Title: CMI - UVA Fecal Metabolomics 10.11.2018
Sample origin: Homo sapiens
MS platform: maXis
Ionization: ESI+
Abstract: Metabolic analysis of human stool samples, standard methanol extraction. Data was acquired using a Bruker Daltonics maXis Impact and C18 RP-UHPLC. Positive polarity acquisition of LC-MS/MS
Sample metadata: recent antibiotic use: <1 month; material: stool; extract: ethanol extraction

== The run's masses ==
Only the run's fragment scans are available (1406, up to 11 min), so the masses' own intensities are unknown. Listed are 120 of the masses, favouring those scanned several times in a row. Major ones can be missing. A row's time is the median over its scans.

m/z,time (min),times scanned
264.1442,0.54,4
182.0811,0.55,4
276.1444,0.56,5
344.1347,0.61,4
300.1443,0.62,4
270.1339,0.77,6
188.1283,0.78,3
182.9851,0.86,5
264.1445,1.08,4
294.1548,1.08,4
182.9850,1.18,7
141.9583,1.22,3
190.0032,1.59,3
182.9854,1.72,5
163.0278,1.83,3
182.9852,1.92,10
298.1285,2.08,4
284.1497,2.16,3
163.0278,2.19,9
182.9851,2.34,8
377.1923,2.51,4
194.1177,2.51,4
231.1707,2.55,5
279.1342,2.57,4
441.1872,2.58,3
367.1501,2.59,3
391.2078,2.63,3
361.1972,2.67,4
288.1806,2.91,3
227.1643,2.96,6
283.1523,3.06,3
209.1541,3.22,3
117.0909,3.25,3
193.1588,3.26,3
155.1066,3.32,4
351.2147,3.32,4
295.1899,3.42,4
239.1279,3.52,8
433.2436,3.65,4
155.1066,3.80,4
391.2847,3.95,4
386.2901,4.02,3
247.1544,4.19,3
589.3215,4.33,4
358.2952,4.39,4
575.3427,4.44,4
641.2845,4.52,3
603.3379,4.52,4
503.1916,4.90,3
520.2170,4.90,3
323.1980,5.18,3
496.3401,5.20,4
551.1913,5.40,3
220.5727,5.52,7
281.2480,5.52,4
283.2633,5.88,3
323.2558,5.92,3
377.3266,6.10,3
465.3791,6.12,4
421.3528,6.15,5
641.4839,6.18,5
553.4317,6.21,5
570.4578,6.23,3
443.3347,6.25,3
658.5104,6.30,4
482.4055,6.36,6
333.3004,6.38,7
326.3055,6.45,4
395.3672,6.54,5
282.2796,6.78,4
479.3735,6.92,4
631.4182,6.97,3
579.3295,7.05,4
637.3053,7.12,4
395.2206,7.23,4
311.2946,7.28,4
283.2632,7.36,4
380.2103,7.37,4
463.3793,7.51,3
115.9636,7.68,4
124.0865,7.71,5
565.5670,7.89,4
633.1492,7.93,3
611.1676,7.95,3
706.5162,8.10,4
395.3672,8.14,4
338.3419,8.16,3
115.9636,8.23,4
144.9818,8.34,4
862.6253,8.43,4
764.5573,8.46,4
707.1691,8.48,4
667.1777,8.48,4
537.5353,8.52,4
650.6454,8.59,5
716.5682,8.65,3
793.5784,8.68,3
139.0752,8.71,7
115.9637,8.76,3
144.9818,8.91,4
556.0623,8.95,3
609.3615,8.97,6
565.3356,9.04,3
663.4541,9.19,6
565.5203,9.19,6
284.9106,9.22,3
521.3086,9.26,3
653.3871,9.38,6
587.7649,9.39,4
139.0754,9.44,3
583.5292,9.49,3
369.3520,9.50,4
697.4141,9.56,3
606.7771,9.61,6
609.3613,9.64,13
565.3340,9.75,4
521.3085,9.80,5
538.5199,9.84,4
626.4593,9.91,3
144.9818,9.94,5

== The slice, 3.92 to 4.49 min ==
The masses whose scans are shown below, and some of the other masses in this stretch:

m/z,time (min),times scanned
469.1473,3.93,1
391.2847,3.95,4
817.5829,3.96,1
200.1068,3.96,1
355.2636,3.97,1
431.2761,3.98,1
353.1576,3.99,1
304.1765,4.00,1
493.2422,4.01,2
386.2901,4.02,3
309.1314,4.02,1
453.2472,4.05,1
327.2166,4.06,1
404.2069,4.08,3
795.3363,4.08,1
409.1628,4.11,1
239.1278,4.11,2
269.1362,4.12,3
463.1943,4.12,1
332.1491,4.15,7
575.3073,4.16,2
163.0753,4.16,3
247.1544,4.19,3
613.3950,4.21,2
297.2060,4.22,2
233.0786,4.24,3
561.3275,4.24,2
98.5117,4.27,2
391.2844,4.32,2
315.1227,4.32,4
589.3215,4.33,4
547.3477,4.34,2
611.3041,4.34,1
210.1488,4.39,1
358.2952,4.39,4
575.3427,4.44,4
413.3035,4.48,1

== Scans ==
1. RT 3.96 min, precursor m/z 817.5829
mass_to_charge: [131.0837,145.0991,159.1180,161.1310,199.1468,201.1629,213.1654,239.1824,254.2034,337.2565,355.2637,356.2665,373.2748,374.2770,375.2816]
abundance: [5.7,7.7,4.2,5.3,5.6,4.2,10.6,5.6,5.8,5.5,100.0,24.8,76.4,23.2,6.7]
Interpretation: Composition C48H81O10+; not identified further.

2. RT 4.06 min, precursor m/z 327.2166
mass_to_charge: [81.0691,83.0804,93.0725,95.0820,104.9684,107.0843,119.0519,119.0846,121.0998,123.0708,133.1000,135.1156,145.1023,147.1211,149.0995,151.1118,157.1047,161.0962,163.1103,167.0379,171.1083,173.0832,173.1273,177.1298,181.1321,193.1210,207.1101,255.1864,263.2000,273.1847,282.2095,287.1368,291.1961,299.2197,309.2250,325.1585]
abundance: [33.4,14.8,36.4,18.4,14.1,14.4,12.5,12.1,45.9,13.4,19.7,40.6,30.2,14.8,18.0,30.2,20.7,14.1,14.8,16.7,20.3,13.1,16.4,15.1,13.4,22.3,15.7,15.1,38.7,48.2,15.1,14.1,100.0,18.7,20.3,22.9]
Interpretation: Ion formula probably C18H31O5+.

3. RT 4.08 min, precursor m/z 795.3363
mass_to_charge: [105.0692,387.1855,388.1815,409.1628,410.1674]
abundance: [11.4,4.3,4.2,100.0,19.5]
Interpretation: Ion formula probably C44H52NaO12+. Confidence 0.73.
Fragment ions: m/z 105.0692 C8H9+; m/z 387.1855 C15H31O11+; m/z 409.1628 C22H26NaO6+

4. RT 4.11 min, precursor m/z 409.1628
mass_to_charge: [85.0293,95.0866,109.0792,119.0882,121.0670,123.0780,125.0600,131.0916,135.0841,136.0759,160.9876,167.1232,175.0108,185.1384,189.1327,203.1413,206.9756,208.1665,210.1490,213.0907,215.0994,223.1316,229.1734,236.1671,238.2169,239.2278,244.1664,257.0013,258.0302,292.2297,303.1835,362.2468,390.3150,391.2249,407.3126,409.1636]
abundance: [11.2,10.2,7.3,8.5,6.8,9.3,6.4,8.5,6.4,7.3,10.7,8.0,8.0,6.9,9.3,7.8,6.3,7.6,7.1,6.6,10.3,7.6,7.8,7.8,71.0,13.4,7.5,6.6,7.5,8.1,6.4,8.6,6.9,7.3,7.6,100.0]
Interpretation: Ion formula probably C22H26NaO6+.

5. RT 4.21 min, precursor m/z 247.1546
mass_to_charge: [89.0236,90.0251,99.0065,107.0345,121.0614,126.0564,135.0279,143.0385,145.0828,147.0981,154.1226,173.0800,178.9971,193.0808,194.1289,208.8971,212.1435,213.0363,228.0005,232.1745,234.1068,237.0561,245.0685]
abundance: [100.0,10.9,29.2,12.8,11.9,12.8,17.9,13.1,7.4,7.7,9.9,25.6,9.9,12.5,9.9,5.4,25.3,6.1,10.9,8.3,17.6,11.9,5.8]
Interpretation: Ion C12H23O5+, likely [M+H]+ of C12H22O5; structure open. This scan alone may not settle the call. Confidence 0.78.
Possible structures for C12H22O5 [M+H]+ (probability): butyl 2-(2-butoxy-2-oxoethoxy)acetate, CCCCOC(=O)COCC(=O)OCCCC 14%; dibutyl (s)-malate, CCCCOC(=O)CC(O)C(=O)OCCCC 7%; other 79%
Fragment ions: m/z 89.0236 C3H5O3+; m/z 107.0345 C3H7O4+; m/z 135.0279 C4H7O5+; m/z 173.0800 C8H13O4+

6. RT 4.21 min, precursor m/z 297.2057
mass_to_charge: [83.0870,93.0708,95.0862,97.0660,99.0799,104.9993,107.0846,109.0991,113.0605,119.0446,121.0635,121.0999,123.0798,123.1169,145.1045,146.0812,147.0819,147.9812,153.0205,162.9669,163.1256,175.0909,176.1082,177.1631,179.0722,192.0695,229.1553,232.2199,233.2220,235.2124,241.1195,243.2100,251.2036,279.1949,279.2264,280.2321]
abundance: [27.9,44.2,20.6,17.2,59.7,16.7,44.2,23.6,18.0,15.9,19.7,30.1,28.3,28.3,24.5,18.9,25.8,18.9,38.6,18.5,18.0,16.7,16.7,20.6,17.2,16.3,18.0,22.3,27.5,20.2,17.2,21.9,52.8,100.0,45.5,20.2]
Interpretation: Ion formula probably C17H29O4+. Much of the strong signal is not assigned to this ion.

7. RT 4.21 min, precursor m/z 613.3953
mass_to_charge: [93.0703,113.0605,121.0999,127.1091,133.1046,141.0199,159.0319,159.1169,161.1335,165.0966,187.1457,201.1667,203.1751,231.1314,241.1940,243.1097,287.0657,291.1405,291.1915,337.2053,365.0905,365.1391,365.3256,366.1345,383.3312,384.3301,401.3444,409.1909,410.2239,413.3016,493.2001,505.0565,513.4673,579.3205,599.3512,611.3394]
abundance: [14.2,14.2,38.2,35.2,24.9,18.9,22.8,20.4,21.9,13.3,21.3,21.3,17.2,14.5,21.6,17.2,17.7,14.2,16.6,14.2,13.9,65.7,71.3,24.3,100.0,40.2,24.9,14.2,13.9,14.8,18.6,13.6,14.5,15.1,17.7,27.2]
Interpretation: Composition C33H57O10+; not identified further. This scan alone may not settle the call.

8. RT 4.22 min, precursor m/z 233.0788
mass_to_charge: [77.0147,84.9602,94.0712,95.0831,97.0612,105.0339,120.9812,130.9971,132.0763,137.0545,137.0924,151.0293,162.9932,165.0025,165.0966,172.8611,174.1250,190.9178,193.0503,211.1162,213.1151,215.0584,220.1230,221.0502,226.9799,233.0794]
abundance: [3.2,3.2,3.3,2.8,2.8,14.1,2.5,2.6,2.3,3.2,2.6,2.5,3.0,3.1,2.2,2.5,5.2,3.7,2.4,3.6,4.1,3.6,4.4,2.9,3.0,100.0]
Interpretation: Ion formula probably C11H14NaO4+. This scan alone may not settle the call.

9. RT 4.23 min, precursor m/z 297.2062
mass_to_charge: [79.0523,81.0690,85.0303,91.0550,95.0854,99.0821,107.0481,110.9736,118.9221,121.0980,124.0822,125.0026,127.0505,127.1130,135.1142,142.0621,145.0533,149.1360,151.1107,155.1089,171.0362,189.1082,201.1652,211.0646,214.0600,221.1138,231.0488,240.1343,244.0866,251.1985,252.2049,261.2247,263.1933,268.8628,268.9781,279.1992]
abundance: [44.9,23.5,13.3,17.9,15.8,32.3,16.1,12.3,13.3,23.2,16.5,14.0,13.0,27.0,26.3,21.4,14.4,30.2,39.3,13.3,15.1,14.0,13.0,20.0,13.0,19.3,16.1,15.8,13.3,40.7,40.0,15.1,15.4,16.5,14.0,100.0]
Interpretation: Ion formula probably C17H29O4+. Much of the strong signal is not assigned to this ion.

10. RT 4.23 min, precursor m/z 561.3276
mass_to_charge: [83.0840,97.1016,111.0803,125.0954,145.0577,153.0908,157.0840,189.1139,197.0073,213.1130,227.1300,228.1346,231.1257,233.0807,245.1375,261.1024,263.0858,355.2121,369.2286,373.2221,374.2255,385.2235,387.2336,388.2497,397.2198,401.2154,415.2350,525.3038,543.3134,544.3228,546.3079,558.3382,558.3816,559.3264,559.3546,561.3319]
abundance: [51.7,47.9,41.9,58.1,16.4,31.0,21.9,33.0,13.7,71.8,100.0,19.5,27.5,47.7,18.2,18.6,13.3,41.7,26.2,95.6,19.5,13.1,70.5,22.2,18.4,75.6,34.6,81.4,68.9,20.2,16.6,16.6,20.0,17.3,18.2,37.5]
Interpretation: Composition C28H49O11+; not identified further.

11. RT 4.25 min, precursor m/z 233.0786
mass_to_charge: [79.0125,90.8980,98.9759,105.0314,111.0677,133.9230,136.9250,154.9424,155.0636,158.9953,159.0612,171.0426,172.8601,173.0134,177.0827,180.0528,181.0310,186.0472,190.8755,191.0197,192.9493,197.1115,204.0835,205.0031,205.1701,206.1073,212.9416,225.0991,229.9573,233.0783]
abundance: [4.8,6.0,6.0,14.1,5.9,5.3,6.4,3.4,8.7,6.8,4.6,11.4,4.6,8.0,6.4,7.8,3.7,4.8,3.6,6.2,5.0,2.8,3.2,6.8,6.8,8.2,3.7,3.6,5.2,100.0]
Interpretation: Ion formula probably C11H14NaO4+. This scan alone may not settle the call.

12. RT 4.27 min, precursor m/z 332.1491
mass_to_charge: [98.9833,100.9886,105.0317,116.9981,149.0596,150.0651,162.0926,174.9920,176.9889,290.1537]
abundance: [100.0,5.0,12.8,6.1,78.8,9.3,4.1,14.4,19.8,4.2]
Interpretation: Composition C18H22NO5+; not identified further. This scan alone may not settle the call. Much of the strong signal is not assigned to this ion.

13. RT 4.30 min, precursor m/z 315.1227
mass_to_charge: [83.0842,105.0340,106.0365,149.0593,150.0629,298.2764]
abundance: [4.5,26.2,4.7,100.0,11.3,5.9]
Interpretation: Tentatively Diethylene glycol dibenzoate, O=C(OCCOCCOC(=O)c1ccccc1)c1ccccc1 or a related isomer (C18H18O5, [M+H]+). This scan alone may not settle the call. Confidence 0.60.
Possible structures for C18H18O5 [M+H]+ (probability): Diethylene glycol dibenzoate, O=C(OCCOCCOC(=O)c1ccccc1)c1ccccc1 46%; other 54%
Fragment ions: m/z 105.0340 C7H5O+; m/z 149.0593 C9H9O2+

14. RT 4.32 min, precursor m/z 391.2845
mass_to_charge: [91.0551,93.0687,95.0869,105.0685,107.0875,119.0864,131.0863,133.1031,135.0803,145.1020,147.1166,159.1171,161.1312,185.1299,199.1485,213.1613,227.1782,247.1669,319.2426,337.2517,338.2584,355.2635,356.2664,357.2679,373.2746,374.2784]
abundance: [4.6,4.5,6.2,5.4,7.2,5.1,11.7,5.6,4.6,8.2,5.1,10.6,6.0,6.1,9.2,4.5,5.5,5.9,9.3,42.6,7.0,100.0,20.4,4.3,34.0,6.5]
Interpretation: Likely cholic acid, CC(CCC(=O)O)C1CCC2C3C(O)CC4CC(O)CCC4(C)C3CC(O)C12C or a close isomer (C24H40O5, [M+H-H2O]+). Confidence 0.75.
Possible structures (probability): cholic acid, CC(CCC(=O)O)C1CCC2C3C(O)CC4CC(O)CCC4(C)C3CC(O)C12C as [M+H-H2O]+ 35%; CC(CCC(=O)O)C1CCC2C3CCC4CC(O)CCC4(C)C34OC4CC12C as [M+H]+ 4%; 3beta-Hydroxy-11-oxo-5beta-cholan-24-oic Acid, CC(CCC(=O)O)C1CCC2C3CCC4CC(O)CCC4(C)C3C(=O)CC12C as [M+H]+ 4%; CC(CCC(=O)O)C1CCC2C3C(O)CC4CC(O)CCC4(C)C3C(O)CC12C as [M+H-H2O]+ 4%; 3alpha,12alpha,15alpha-Trihydroxy-5beta-cholan-24-oic Acid, CC(CCC(=O)O)C1CC(O)C2C3CCC4CC(O)CCC4(C)C3CC(O)C12C as [M+H-H2O]+ 4%; other 49%
Fragment ions: m/z 91.0551 C7H7+; m/z 119.0864 C9H11+; m/z 131.0863 C10H11+; m/z 135.0803 C9H11O+; m/z 145.1020 C11H13+; m/z 147.1166 C11H15+; m/z 159.1171 C12H15+; m/z 199.1485 C15H19+; m/z 319.2426 C24H31+; m/z 337.2517 C24H33O+; m/z 355.2635 C24H35O2+; m/z 373.2746 C24H37O3+

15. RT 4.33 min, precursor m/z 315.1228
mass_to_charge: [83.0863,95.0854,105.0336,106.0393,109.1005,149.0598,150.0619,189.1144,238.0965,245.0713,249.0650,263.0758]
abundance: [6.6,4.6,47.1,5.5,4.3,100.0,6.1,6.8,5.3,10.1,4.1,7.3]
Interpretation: Tentatively Diethylene glycol dibenzoate, O=C(OCCOCCOC(=O)c1ccccc1)c1ccccc1 (C18H18O5, [M+H]+). Confidence 0.51.
Possible structures for C18H18O5 [M+H]+ (probability): Diethylene glycol dibenzoate, O=C(OCCOCCOC(=O)c1ccccc1)c1ccccc1 51%; other 49%
Fragment ions: m/z 83.0863 C6H11+; m/z 95.0854 C7H11+; m/z 105.0336 C7H5O+; m/z 109.1005 C8H13+; m/z 149.0598 C9H9O2+

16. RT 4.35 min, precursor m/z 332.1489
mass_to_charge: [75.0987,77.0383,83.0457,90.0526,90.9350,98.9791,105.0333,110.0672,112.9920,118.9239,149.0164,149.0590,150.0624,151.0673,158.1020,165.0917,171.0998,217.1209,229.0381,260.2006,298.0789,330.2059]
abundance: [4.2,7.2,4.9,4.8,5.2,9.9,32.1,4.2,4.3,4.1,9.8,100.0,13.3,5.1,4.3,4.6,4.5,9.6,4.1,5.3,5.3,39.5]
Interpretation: Ion formula probably C18H22NO5+. Confidence 0.55.
Fragment ions: m/z 77.0383 C6H5+; m/z 105.0333 C7H5O+; m/z 149.0590 C9H9O2+; m/z 165.0917 C10H13O2+

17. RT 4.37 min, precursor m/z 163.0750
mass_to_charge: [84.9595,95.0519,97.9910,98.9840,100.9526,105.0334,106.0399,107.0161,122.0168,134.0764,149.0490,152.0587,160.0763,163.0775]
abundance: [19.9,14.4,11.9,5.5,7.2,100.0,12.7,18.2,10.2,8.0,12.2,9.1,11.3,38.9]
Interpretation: Composition C10H11O2+; not identified further. This scan alone may not settle the call.

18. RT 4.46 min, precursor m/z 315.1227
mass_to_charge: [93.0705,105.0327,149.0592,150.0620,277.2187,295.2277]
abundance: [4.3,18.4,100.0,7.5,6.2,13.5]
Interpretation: Tentatively Diethylene glycol dibenzoate, O=C(OCCOCCOC(=O)c1ccccc1)c1ccccc1 or a related isomer (C18H18O5, [M+H]+). This scan alone may not settle the call. Confidence 0.54.
Possible structures for C18H18O5 [M+H]+ (probability): Diethylene glycol dibenzoate, O=C(OCCOCCOC(=O)c1ccccc1)c1ccccc1 36%; other 64%
Fragment ions: m/z 93.0705 C7H9+; m/z 105.0327 C7H5O+; m/z 149.0592 C9H9O2+

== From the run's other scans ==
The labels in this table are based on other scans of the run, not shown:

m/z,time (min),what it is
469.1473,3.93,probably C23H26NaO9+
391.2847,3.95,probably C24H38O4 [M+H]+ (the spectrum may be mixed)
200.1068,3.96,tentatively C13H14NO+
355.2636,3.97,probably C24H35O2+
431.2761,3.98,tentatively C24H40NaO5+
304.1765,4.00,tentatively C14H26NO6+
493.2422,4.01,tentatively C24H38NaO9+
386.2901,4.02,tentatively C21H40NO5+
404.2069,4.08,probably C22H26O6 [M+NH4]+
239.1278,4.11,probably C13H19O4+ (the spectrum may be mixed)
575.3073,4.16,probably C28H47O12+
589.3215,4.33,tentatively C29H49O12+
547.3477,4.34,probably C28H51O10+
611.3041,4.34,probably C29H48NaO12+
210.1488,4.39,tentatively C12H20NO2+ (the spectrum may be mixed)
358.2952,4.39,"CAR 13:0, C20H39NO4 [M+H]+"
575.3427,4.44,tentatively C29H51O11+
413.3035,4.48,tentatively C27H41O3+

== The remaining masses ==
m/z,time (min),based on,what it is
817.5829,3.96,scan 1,probably C48H81O10+
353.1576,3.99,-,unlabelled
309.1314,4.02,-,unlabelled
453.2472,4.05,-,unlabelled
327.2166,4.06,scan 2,tentatively C18H31O5+
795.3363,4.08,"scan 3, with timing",probably [2M+Na]+ of the molecule that gives 404.2069 (C22H26O6)
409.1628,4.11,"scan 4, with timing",probably [M+Na]+ of the molecule that gives 404.2069 (C22H26O6)
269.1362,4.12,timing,probably [M+Na]+ of the molecule that gives 247.1544 (C12H22O5)
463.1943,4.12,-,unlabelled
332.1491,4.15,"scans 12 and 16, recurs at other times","probably C18H22NO5+ (the spectrum may be mixed) (perhaps background, or a peak's tail)"
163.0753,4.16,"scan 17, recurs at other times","probably C10H11O2+ (perhaps background, or a peak's tail)"
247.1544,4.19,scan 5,probably C12H22O5 [M+H]+
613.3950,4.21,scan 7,probably C33H57O10+
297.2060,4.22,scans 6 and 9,tentatively C17H29O4+ (the spectrum may be mixed)
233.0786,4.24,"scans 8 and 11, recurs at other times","tentatively C11H14NaO4+ (perhaps background, or a peak's tail)"
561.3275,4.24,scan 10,probably C28H49O11+
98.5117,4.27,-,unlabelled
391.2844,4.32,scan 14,"likely cholic acid or an isomer, C24H40O5 [M+H-H2O]+"
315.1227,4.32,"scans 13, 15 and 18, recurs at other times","tentatively Diethylene glycol dibenzoate or an isomer, C18H18O5 [M+H]+, usually a lab contaminant (perhaps background, or a peak's tail)"

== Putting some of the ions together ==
- At 4.08 min, 3 masses probably come from one molecule, C22H26O6: 404.2069 [M+NH4]+, 409.1628 [M+Na]+ and 795.3363 [2M+Na]+.
- At 4.19 min, 2 masses probably come from one molecule, C12H22O5: 247.1544 [M+H]+ and 269.1362 [M+Na]+.